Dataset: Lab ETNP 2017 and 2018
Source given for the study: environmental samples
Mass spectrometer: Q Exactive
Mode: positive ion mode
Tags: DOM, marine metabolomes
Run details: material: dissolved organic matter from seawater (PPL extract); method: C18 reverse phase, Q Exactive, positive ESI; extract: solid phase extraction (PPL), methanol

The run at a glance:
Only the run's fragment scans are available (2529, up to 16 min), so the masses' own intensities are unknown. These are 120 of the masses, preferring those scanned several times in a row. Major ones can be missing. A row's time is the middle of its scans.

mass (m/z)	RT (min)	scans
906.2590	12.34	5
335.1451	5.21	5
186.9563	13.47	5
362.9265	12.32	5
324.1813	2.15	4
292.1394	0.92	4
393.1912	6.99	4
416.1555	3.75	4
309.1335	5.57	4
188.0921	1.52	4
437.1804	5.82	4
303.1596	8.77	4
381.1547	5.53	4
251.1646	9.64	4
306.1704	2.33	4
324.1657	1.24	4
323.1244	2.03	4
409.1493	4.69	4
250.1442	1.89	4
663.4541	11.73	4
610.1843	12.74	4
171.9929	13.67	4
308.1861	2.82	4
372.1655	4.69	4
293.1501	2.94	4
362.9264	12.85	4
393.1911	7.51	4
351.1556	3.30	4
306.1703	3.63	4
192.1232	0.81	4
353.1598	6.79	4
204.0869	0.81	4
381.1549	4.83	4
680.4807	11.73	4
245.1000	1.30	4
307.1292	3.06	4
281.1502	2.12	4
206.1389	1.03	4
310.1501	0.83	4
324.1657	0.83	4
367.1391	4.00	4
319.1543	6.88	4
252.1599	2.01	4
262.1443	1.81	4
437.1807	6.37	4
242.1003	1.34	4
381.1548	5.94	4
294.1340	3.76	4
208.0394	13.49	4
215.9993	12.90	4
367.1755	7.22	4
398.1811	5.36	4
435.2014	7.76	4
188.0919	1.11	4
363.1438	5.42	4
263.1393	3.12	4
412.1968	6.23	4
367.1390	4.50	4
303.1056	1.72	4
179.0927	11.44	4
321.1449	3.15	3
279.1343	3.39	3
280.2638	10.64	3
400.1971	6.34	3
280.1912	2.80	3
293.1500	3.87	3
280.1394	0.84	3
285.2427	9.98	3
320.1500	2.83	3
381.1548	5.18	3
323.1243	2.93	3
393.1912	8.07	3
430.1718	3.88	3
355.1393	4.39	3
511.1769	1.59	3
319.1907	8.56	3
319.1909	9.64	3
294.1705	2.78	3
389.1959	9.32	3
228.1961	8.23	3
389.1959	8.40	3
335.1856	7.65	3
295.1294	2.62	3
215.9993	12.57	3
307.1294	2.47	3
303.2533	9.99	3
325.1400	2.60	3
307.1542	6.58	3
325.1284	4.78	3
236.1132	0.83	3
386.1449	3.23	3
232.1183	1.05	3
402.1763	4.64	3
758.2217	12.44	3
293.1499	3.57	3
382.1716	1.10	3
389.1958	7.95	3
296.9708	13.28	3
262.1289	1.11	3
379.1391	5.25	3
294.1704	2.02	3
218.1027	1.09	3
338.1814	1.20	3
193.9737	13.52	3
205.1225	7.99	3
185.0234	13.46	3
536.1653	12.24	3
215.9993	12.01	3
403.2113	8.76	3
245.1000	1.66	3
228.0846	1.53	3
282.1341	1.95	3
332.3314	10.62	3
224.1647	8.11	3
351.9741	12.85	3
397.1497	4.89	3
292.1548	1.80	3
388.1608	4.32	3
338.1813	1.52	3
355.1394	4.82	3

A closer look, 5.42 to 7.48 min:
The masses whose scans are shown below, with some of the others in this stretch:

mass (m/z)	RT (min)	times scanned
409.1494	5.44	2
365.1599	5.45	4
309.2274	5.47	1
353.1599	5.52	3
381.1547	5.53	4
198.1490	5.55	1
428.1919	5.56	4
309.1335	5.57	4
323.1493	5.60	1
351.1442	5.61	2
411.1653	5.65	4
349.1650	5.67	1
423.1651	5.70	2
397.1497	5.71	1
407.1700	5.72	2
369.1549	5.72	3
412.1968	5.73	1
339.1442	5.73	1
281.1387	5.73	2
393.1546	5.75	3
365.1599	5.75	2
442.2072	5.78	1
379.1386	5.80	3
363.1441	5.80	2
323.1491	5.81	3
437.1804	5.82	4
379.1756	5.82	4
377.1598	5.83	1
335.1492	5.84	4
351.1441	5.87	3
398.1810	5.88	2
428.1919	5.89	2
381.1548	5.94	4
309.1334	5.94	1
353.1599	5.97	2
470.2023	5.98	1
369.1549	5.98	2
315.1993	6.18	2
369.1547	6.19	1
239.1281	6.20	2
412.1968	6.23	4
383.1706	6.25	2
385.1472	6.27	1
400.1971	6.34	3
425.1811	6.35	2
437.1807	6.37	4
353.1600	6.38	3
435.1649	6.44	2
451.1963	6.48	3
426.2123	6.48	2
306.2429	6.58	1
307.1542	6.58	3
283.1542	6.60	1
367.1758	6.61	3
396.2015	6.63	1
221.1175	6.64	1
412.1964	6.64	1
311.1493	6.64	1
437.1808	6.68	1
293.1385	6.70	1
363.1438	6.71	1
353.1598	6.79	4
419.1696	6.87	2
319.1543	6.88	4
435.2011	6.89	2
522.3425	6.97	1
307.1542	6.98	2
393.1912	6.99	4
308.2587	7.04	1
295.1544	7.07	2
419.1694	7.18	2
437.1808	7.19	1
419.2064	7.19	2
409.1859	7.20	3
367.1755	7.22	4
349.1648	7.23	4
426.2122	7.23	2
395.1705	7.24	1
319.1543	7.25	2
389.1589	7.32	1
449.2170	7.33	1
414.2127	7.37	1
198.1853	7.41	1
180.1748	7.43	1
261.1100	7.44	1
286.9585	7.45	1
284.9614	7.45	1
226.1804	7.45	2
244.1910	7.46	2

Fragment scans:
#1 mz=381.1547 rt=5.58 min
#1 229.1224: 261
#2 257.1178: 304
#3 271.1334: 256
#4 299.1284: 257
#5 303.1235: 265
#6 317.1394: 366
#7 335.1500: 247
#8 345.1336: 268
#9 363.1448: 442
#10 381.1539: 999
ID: The ion is C19H25O8+.
Fragment ions: 381.1539 = precursor; 363.1448 = C19H23O7+ loss of H2O; 345.1336 = C19H21O6+ loss of 2 H2O; 335.1500 = C18H23O6+ loss of CH2O2; 317.1394 = C18H21O5+ loss of CH2O2 + H2O; 303.1235 = C17H19O5+ loss of C2H6O3; 299.1284 = C18H19O4+; 271.1334 = C17H19O3+; 257.1178 = C16H17O3+; 229.1224 = C15H17O2+

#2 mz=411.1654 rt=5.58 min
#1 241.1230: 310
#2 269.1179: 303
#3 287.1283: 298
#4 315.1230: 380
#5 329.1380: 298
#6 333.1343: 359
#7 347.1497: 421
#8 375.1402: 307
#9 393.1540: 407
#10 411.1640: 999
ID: The ion is C20H27O9+.
Fragment ions: 411.1640 = precursor; 393.1540 = C20H25O8+ loss of H2O; 347.1497 = C19H23O6+ loss of CH2O2 + H2O; 333.1343 = C18H21O6+ loss of C2H6O3; 329.1380 = C19H21O5+; 315.1230 = C18H19O5+; 287.1283 = C17H19O4+; 269.1179 = C17H17O3+; 241.1230 = C16H17O2+

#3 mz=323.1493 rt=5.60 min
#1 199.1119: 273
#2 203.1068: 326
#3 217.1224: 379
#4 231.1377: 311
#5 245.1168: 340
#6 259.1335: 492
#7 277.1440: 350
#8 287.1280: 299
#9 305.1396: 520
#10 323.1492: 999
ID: The ion is C17H23O6+.
Fragment ions: 323.1492 = precursor; 305.1396 = C17H21O5+ loss of H2O; 287.1280 = C17H19O4+ loss of 2 H2O; 277.1440 = C16H21O4+ loss of CH2O2; 259.1335 = C16H19O3+ loss of CH2O2 + H2O; 245.1168 = C15H17O3+ loss of C2H6O3; 231.1377 = C15H19O2+ loss of C2H4O4; 217.1224 = C14H17O2+; 203.1068 = C13H15O2+; 199.1119 = C14H15O+

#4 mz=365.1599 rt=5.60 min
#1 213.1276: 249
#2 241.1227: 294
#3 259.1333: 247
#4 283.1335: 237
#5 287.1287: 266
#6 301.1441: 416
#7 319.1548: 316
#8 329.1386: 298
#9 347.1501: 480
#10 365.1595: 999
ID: The ion is C19H25O7+.
Fragment ions: 365.1595 = precursor; 347.1501 = C19H23O6+ loss of H2O; 329.1386 = C19H21O5+ loss of 2 H2O; 319.1548 = C18H23O5+ loss of CH2O2; 301.1441 = C18H21O4+ loss of CH2O2 + H2O; 287.1287 = C17H19O4+ loss of C2H6O3; 283.1335 = C18H19O3+; 259.1333 = C16H19O3+; 241.1227 = C16H17O2+; 213.1276 = C15H17O+

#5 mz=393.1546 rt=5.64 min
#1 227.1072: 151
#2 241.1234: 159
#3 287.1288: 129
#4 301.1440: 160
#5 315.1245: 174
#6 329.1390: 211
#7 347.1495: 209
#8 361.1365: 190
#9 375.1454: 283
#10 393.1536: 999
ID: The ion is C20H25O8+.
Fragment ions: 393.1536 = precursor; 375.1454 = C20H23O7+ loss of H2O; 347.1495 = C19H23O6+ loss of CH2O2; 329.1390 = C19H21O5+ loss of CH2O2 + H2O; 301.1440 = C18H21O4+ loss of C2H4O4; 287.1288 = C17H19O4+; 241.1234 = C16H17O2+; 227.1072 = C15H15O2+

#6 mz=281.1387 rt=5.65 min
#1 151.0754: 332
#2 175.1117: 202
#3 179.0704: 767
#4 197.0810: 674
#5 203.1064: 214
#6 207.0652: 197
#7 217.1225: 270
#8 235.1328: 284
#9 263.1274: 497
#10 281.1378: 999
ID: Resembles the [M+H]+ spectrum of Terrecyclic Acid (C=C1C(=O)CC2C3CCC(C(=O)O)C12CC3(C)C, m/z 249.1485); the precursor differs by +O2. 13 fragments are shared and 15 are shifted. So [M+H]+ of C15H20O5. Treat the relationship as a lead only.
Fragment ions: 281.1378 = precursor; 263.1274 = C15H19O4+ loss of H2O; 235.1328 = C14H19O3+ loss of CH2O2; 217.1225 = C14H17O2+ loss of CH2O2 + H2O; 207.0652 = C11H11O4+ loss of C4H10O; 203.1064 = C13H15O2+ loss of C2H6O3; 197.0810 = C10H13O4+ loss of C5H8O; 179.0704 = C10H11O3+; 175.1117 = C12H15O+; 151.0754 = C9H11O2+

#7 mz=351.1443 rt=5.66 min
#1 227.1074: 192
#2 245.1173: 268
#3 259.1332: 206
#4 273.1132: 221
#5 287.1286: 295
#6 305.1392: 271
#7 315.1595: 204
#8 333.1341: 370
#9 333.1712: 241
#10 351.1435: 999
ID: The ion is C18H23O7+.
Fragment ions: 351.1435 = precursor; 333.1341 = C18H21O6+ loss of H2O; 305.1392 = C17H21O5+ loss of CH2O2; 287.1286 = C17H19O4+ loss of CH2O2 + H2O; 273.1132 = C16H17O4+ loss of C2H6O3; 259.1332 = C16H19O3+ loss of C2H4O4; 245.1173 = C15H17O3+; 227.1074 = C15H15O2+

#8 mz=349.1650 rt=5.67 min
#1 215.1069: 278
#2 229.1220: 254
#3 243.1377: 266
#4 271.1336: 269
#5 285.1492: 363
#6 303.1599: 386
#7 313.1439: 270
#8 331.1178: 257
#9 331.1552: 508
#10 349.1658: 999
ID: The ion is C19H25O6+.
Fragment ions: 349.1658 = precursor; 331.1552 = C19H23O5+ loss of H2O; 313.1439 = C19H21O4+ loss of 2 H2O; 303.1599 = C18H23O4+ loss of CH2O2; 285.1492 = C18H21O3+ loss of CH2O2 + H2O; 271.1336 = C17H19O3+ loss of C2H6O3; 243.1377 = C16H19O2+; 229.1220 = C15H17O2+; 215.1069 = C14H15O2+

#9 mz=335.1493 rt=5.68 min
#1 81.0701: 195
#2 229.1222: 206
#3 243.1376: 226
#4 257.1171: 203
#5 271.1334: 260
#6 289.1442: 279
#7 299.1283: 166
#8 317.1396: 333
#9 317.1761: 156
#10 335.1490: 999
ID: The ion is C18H23O6+.
Fragment ions: 335.1490 = precursor; 317.1396 = C18H21O5+ loss of H2O; 299.1283 = C18H19O4+ loss of 2 H2O; 289.1442 = C17H21O4+ loss of CH2O2; 271.1334 = C17H19O3+ loss of CH2O2 + H2O; 257.1171 = C16H17O3+ loss of C2H6O3; 243.1376 = C16H19O2+ loss of C2H4O4; 229.1222 = C15H17O2+; 81.0701 = C6H9+

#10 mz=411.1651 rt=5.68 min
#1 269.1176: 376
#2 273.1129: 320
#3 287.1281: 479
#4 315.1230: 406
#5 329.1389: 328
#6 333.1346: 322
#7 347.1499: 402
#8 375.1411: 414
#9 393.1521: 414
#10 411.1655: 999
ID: C20H27O9+; most likely C20H26O9 as [M+H]+. No structure assigned.
Fragment ions: 411.1655 = precursor; 347.1499 = C19H23O6+ loss of CH2O2 + H2O; 333.1346 = C18H21O6+ loss of C2H6O3; 329.1389 = C19H21O5+; 315.1230 = C18H19O5+; 287.1281 = C17H19O4+; 273.1129 = C16H17O4+; 269.1176 = C17H17O3+

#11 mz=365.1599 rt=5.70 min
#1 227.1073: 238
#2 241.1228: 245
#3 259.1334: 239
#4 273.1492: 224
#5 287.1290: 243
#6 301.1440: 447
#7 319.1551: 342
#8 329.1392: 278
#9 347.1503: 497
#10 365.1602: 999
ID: The ion is C19H25O7+.
Fragment ions: 365.1602 = precursor; 347.1503 = C19H23O6+ loss of H2O; 329.1392 = C19H21O5+ loss of 2 H2O; 319.1551 = C18H23O5+ loss of CH2O2; 301.1440 = C18H21O4+ loss of CH2O2 + H2O; 287.1290 = C17H19O4+ loss of C2H6O3; 273.1492 = C17H21O3+ loss of C2H4O4; 259.1334 = C16H19O3+; 241.1228 = C16H17O2+; 227.1073 = C15H15O2+

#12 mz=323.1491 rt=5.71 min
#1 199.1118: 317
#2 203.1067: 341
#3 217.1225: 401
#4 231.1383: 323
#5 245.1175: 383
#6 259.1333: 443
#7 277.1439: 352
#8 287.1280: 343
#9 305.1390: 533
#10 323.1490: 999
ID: The ion is C17H23O6+.
Fragment ions: 323.1490 = precursor; 305.1390 = C17H21O5+ loss of H2O; 287.1280 = C17H19O4+ loss of 2 H2O; 277.1439 = C16H21O4+ loss of CH2O2; 259.1333 = C16H19O3+ loss of CH2O2 + H2O; 245.1175 = C15H17O3+ loss of C2H6O3; 231.1383 = C15H19O2+ loss of C2H4O4; 217.1225 = C14H17O2+; 203.1067 = C13H15O2+; 199.1118 = C14H15O+

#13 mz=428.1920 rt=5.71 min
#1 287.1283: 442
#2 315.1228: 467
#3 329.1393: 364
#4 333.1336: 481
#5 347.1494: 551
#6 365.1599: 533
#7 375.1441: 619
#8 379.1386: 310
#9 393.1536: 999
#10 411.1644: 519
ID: C20H30NO9+; most likely C20H26O9 as [M+NH4]+. No structure assigned.
Fragment ions: 411.1644 = C20H27O9+ loss of NH3; 393.1536 = C20H25O8+ loss of H2O + NH3; 379.1386 = C19H23O8+; 375.1441 = C20H23O7+ loss of 2 H2O + NH3; 365.1599 = C19H25O7+ loss of CH5NO2; 347.1494 = C19H23O6+; 333.1336 = C18H21O6+; 329.1393 = C19H21O5+; 315.1228 = C18H19O5+; 287.1283 = C17H19O4+

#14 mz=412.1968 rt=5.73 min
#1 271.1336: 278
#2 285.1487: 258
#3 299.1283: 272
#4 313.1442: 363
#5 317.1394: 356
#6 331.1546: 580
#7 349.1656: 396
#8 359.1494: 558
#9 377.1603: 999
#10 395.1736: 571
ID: C20H30NO8+; most likely C20H26O8 as [M+NH4]+. No structure assigned.
Fragment ions: 377.1603 = C20H25O7+ loss of H2O + NH3; 359.1494 = C20H23O6+ loss of 2 H2O + NH3; 349.1656 = C19H25O6+ loss of CH5NO2; 331.1546 = C19H23O5+; 317.1394 = C18H21O5+; 313.1442 = C19H21O4+; 299.1283 = C18H19O4+; 285.1487 = C18H21O3+; 271.1336 = C17H19O3+

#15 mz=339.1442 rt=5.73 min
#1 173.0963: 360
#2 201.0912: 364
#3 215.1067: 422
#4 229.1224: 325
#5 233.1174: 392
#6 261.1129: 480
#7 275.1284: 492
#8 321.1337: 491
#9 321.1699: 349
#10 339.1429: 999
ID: C17H23O7+; most likely C17H22O7 as [M+H]+. No structure assigned.
Fragment ions: 339.1429 = precursor; 321.1337 = C17H21O6+ loss of H2O; 275.1284 = C16H19O4+ loss of CH2O2 + H2O; 261.1129 = C15H17O4+ loss of C2H6O3; 233.1174 = C14H17O3+; 229.1224 = C15H17O2+; 215.1067 = C14H15O2+; 201.0912 = C13H13O2+; 173.0963 = C12H13O+

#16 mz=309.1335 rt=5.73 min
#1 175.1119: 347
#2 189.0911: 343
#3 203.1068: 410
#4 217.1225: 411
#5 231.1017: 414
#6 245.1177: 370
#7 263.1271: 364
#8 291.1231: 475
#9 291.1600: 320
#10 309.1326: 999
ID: The ion is C16H21O6+.
Fragment ions: 309.1326 = precursor; 291.1231 = C16H19O5+ loss of H2O; 245.1177 = C15H17O3+ loss of CH2O2 + H2O; 231.1017 = C14H15O3+ loss of C2H6O3; 217.1225 = C14H17O2+ loss of C2H4O4; 203.1068 = C13H15O2+; 189.0911 = C12H13O2+; 175.1119 = C12H15O+

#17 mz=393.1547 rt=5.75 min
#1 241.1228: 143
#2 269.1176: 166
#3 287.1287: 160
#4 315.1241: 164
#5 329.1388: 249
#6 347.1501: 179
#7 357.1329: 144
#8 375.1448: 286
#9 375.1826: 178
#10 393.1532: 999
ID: The ion is C20H25O8+.
Fragment ions: 393.1532 = precursor; 375.1448 = C20H23O7+ loss of H2O; 357.1329 = C20H21O6+ loss of 2 H2O; 347.1501 = C19H23O6+ loss of CH2O2; 329.1388 = C19H21O5+ loss of CH2O2 + H2O; 315.1241 = C18H19O5+ loss of C2H6O3; 287.1287 = C17H19O4+; 269.1176 = C17H17O3+; 241.1228 = C16H17O2+

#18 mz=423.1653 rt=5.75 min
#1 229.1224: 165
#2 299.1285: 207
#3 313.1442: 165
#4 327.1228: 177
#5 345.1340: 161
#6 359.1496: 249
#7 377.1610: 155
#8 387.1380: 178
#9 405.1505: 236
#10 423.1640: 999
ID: C21H27O9+; most likely C21H26O9 as [M+H]+. No structure assigned.
Fragment ions: 423.1640 = precursor; 377.1610 = C20H25O7+ loss of CH2O2; 359.1496 = C20H23O6+ loss of CH2O2 + H2O; 345.1340 = C19H21O6+ loss of C2H6O3; 327.1228 = C19H19O5+; 313.1442 = C19H21O4+; 299.1285 = C18H19O4+; 229.1224 = C15H17O2+

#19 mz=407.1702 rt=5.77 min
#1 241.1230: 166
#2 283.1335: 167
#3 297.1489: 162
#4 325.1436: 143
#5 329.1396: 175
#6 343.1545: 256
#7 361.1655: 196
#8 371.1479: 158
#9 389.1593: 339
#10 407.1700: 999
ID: C21H27O8+; most likely C21H26O8 as [M+H]+. No structure assigned.
Fragment ions: 407.1700 = precursor; 389.1593 = C21H25O7+ loss of H2O; 361.1655 = C20H25O6+ loss of CH2O2; 343.1545 = C20H23O5+ loss of CH2O2 + H2O; 329.1396 = C19H21O5+ loss of C2H6O3; 325.1436 = C20H21O4+; 297.1489 = C19H21O3+; 283.1335 = C18H19O3+; 241.1230 = C16H17O2+

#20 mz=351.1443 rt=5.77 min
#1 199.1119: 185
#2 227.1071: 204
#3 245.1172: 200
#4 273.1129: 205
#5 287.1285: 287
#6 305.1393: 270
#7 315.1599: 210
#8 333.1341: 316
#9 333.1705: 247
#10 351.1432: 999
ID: The ion is C18H23O7+.
Fragment ions: 351.1432 = precursor; 333.1341 = C18H21O6+ loss of H2O; 305.1393 = C17H21O5+ loss of CH2O2; 287.1285 = C17H19O4+ loss of CH2O2 + H2O; 273.1129 = C16H17O4+ loss of C2H6O3; 245.1172 = C15H17O3+; 227.1071 = C15H15O2+; 199.1119 = C14H15O+

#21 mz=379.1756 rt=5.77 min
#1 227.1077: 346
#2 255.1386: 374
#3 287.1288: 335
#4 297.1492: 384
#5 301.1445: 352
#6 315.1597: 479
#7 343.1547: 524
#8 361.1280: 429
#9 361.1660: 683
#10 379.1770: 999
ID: C20H27O7+; most likely C20H26O7 as [M+H]+. No structure assigned.
Fragment ions: 379.1770 = precursor; 361.1660 = C20H25O6+ loss of H2O; 343.1547 = C20H23O5+ loss of 2 H2O; 315.1597 = C19H23O4+ loss of CH2O2 + H2O; 301.1445 = C18H21O4+ loss of C2H6O3; 297.1492 = C19H21O3+; 287.1288 = C17H19O4+ loss of C3H8O3; 255.1386 = C17H19O2+; 227.1077 = C15H15O2+

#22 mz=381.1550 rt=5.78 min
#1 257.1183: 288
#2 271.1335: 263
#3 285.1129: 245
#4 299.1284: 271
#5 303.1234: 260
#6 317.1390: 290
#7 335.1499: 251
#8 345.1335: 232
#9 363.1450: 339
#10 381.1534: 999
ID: The ion is C19H25O8+.
Fragment ions: 381.1534 = precursor; 363.1450 = C19H23O7+ loss of H2O; 345.1335 = C19H21O6+ loss of 2 H2O; 335.1499 = C18H23O6+ loss of CH2O2; 317.1390 = C18H21O5+ loss of CH2O2 + H2O; 303.1234 = C17H19O5+ loss of C2H6O3; 299.1284 = C18H19O4+; 285.1129 = C17H17O4+; 271.1335 = C17H19O3+; 257.1183 = C16H17O3+

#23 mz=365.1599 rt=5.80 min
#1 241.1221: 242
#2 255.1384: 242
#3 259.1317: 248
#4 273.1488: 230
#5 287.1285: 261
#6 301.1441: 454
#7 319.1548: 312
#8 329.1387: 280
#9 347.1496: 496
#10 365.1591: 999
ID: The ion is C19H25O7+.
Fragment ions: 365.1591 = precursor; 347.1496 = C19H23O6+ loss of H2O; 329.1387 = C19H21O5+ loss of 2 H2O; 319.1548 = C18H23O5+ loss of CH2O2; 301.1441 = C18H21O4+ loss of CH2O2 + H2O; 287.1285 = C17H19O4+ loss of C2H6O3; 273.1488 = C17H21O3+ loss of C2H4O4; 255.1384 = C17H19O2+; 241.1221 = C16H17O2+

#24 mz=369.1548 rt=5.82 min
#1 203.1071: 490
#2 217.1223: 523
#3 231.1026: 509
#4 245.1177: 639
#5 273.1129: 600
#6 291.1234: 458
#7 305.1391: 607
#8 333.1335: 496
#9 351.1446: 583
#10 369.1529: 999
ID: C18H25O8+; most likely C18H24O8 as [M+H]+. No structure assigned.
Fragment ions: 369.1529 = precursor; 351.1446 = C18H23O7+ loss of H2O; 333.1335 = C18H21O6+ loss of 2 H2O; 305.1391 = C17H21O5+ loss of CH2O2 + H2O; 291.1234 = C16H19O5+ loss of C2H6O3; 273.1129 = C16H17O4+; 245.1177 = C15H17O3+; 231.1026 = C14H15O3+; 217.1223 = C14H17O2+; 203.1071 = C13H15O2+

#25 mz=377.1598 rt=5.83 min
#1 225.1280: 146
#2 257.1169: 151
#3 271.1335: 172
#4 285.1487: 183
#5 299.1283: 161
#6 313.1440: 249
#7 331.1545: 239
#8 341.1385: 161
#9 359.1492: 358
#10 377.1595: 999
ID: The ion is C20H25O7+.
Fragment ions: 377.1595 = precursor; 359.1492 = C20H23O6+ loss of H2O; 341.1385 = C20H21O5+ loss of 2 H2O; 331.1545 = C19H23O5+ loss of CH2O2; 313.1440 = C19H21O4+ loss of CH2O2 + H2O; 299.1283 = C18H19O4+ loss of C2H6O3; 285.1487 = C18H21O3+ loss of C2H4O4; 271.1335 = C17H19O3+; 257.1169 = C16H17O3+; 225.1280 = C16H17O+

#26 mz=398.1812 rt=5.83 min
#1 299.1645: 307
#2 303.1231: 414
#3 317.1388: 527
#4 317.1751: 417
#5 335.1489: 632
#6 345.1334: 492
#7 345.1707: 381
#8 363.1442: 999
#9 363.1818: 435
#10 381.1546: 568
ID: C19H28NO8+; most likely C19H24O8 as [M+NH4]+. No structure assigned.
Fragment ions: 381.1546 = C19H25O8+ loss of NH3; 363.1442 = C19H23O7+ loss of H2O + NH3; 345.1334 = C19H21O6+ loss of 2 H2O + NH3; 335.1489 = C18H23O6+ loss of CH5NO2; 317.1388 = C18H21O5+; 303.1231 = C17H19O5+

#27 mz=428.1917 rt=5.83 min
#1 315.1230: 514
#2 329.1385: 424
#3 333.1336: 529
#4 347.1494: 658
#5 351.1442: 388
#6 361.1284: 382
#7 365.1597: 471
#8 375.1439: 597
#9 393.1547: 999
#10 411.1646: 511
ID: C20H30NO9+; most likely C20H26O9 as [M+NH4]+. No structure assigned.
Fragment ions: 411.1646 = C20H27O9+ loss of NH3; 393.1547 = C20H25O8+ loss of H2O + NH3; 375.1439 = C20H23O7+ loss of 2 H2O + NH3; 365.1597 = C19H25O7+ loss of CH5NO2; 361.1284 = C19H21O7+; 351.1442 = C18H23O7+ loss of C2H7NO2; 347.1494 = C19H23O6+; 333.1336 = C18H21O6+; 329.1385 = C19H21O5+; 315.1230 = C18H19O5+

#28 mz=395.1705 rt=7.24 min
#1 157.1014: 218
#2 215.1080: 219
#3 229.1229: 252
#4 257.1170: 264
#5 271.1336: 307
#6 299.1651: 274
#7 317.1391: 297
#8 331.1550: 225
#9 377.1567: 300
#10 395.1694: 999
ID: C20H27O8+; most likely C20H26O8 as [M+H]+. No structure assigned.
Fragment ions: 395.1694 = precursor; 331.1550 = C19H23O5+ loss of CH2O2 + H2O; 317.1391 = C18H21O5+ loss of C2H6O3; 299.1651 = C19H23O3+ loss of CH4O5; 271.1336 = C17H19O3+; 257.1170 = C16H17O3+; 229.1229 = C15H17O2+; 215.1080 = C14H15O2+; 157.1014 = C12H13+

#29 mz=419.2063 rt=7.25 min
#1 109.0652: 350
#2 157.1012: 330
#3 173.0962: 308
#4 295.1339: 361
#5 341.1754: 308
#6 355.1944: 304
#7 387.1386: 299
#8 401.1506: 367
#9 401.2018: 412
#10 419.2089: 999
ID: Ion formula probably C23H31O7+.
Fragment ions: 419.2089 = precursor; 341.1754 = C21H25O4+ loss of C2H6O3; 173.0962 = C12H13O+; 157.1012 = C12H13+; 109.0652 = C7H9O+

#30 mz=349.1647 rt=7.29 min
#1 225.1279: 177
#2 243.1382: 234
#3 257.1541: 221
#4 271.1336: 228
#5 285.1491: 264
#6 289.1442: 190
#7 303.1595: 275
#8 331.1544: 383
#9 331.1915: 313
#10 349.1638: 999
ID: C19H25O6+; most likely C19H24O6 as [M+H]+. No structure assigned.
Fragment ions: 349.1638 = precursor; 331.1544 = C19H23O5+ loss of H2O; 303.1595 = C18H23O4+ loss of CH2O2; 289.1442 = C17H21O4+ loss of C2H4O2; 285.1491 = C18H21O3+ loss of CH2O2 + H2O; 271.1336 = C17H19O3+ loss of C2H6O3; 257.1541 = C17H21O2+ loss of C2H4O4; 243.1382 = C16H19O2+; 225.1279 = C16H17O+

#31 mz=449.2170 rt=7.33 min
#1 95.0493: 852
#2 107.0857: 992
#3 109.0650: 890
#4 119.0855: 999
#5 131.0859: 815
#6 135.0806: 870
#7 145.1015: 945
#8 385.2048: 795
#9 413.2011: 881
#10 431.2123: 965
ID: C24H33O8+; most likely C24H32O8 as [M+H]+. No structure assigned. A better scan would help confirm this.
Structure candidates for C24H32O8 [M+H]+, most likely first: Atranone H, CC1=CCC2C(C)(CCC(C)=C3OC(=O)C4C3C1OC4(C)O)OC(=O)C(=O)C2(O)C(C)C 13%; none of these 87%
Fragment ions: 145.1015 = C11H13+; 135.0806 = C9H11O+; 131.0859 = C10H11+; 119.0855 = C9H11+; 109.0650 = C7H9O+; 107.0857 = C8H11+; 95.0493 = C6H7O+

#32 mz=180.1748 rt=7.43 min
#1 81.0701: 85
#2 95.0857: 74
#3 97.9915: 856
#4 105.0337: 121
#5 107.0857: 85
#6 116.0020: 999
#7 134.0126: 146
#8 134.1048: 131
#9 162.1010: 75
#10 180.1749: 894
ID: The ion is C12H22N+. A better scan would help confirm this. Much of the strong signal is not assigned to this ion.

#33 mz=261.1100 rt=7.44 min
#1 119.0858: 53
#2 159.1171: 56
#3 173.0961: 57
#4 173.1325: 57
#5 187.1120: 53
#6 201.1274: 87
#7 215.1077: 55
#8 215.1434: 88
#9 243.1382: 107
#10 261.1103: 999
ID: C13H18NaO4+; most likely C13H18O4 as [M+Na]+. No structure assigned.
Fragment ions: 261.1103 = precursor; 187.1120 = C13H15O+; 173.0961 = C12H13O+; 159.1171 = C12H15+; 119.0858 = C9H11+

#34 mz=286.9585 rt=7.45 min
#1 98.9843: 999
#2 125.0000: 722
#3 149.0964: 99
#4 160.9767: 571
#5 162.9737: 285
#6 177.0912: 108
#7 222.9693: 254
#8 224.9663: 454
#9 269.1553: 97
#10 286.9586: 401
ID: Likely Tris(2-chloroethyl) phosphate, O=P(OCCCl)(OCCCl)OCCCl (C6H12Cl3O4P, [M+H]+). What was isolated is the M+2 isotope of that ion.

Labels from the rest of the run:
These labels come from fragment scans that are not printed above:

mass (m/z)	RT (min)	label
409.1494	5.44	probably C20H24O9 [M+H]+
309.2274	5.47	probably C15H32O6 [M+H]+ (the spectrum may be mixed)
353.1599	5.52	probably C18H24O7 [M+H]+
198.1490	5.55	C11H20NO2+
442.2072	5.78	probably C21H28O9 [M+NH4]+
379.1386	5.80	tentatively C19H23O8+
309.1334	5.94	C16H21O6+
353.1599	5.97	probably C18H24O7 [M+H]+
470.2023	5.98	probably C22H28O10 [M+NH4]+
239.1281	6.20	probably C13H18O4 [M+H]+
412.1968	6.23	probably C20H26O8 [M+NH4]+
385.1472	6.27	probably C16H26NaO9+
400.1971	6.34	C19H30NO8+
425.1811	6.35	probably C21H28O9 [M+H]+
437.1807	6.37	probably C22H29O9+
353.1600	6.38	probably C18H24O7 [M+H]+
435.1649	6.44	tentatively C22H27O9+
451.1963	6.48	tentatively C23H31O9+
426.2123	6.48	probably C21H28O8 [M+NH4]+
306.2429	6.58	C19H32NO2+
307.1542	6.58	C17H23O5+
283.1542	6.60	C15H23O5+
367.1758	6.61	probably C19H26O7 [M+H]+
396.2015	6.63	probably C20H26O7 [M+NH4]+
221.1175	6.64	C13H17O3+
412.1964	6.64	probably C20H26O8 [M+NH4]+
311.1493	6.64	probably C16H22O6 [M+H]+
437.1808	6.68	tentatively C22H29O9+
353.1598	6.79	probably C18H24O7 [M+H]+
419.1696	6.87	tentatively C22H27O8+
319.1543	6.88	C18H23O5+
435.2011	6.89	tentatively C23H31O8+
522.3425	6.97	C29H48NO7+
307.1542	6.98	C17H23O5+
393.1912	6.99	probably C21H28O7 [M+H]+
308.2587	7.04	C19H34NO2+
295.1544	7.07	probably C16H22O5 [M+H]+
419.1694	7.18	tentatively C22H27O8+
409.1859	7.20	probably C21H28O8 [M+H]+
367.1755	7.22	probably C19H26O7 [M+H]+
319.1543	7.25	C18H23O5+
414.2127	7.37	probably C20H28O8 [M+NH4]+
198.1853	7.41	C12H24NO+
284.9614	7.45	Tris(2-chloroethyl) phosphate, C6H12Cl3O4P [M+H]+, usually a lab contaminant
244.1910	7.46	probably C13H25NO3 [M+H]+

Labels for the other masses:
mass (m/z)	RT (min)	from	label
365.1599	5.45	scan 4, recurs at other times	C19H25O7+ (perhaps background, or a peak's tail)
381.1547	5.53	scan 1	C19H25O8+
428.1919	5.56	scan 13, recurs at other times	probably C20H26O9 [M+NH4]+ (perhaps background, or a peak's tail)
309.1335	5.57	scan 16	C16H21O6+
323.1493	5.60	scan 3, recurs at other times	C17H23O6+ (perhaps background, or a peak's tail)
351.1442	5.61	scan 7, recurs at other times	C18H23O7+ (perhaps background, or a peak's tail)
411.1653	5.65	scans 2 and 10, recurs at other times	probably C20H26O9 [M+H]+ (perhaps background, or a peak's tail)
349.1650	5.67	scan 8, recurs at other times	C19H25O6+ (perhaps background, or a peak's tail)
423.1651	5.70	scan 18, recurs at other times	probably C21H26O9 [M+H]+ (perhaps background, or a peak's tail)
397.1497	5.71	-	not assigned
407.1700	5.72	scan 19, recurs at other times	probably C21H26O8 [M+H]+ (perhaps background, or a peak's tail)
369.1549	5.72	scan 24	probably C18H24O8 [M+H]+
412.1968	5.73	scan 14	probably C20H26O8 [M+NH4]+
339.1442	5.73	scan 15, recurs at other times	probably C17H22O7 [M+H]+ (perhaps background, or a peak's tail)
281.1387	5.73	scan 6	probably C15H20O5 [M+H]+
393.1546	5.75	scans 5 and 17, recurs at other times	C20H25O8+ (perhaps background, or a peak's tail)
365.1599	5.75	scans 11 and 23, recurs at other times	C19H25O7+ (perhaps background, or a peak's tail)
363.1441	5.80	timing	probably [M+H-H2O]+ of the molecule that gives 398.1810 (C19H24O8)
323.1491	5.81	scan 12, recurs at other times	C17H23O6+ (perhaps background, or a peak's tail)
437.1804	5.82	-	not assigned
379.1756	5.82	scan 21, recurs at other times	probably C20H26O7 [M+H]+ (perhaps background, or a peak's tail)
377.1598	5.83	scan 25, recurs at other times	C20H25O7+ (perhaps background, or a peak's tail)
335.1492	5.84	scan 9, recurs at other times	C18H23O6+ (perhaps background, or a peak's tail)
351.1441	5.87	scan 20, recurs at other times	C18H23O7+ (perhaps background, or a peak's tail)
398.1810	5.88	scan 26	probably C19H24O8 [M+NH4]+
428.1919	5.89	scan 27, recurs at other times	probably C20H26O9 [M+NH4]+ (perhaps background, or a peak's tail)
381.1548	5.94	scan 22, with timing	probably [M+H]+ of the molecule that gives 398.1810 (C19H24O8)
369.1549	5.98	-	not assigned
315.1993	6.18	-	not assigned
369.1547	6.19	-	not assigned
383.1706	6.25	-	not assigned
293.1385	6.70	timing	probably [M+H-H2O]+ of the molecule that gives 311.1493 (C16H22O6)
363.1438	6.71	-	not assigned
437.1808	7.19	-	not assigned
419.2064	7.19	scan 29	tentatively C23H31O7+
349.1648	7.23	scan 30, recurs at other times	probably C19H24O6 [M+H]+ (perhaps background, or a peak's tail)
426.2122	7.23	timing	probably [M+NH4]+ of the molecule that gives 409.1859 (C21H28O8)
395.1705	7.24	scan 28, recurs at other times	probably C20H26O8 [M+H]+ (perhaps background, or a peak's tail)
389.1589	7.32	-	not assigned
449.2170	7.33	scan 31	probably C24H32O8 [M+H]+
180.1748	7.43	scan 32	probably C12H22N+ (the spectrum may be mixed)
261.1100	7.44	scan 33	probably C13H18O4 [M+Na]+
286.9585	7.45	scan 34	perhaps an isotope peak of C6H13Cl3O4P+
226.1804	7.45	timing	probably [M+H-H2O]+ of the molecule that gives 244.1910 (C13H25NO3)

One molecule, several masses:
- At 5.88 min, 3 masses probably come from one molecule, C19H24O8: 398.1810 [M+NH4]+, 381.1548 [M+H]+ and 363.1441 [M+H-H2O]+.
- At 6.64 min, 2 masses probably come from one molecule, C16H22O6: 311.1493 [M+H]+ and 293.1385 [M+H-H2O]+.
- At 7.20 min, 2 masses probably come from one molecule, C21H28O8: 409.1859 [M+H]+ and 426.2122 [M+NH4]+.
- At 7.46 min, 2 masses probably come from one molecule, C13H25NO3: 244.1910 [M+H]+ and 226.1804 [M+H-H2O]+.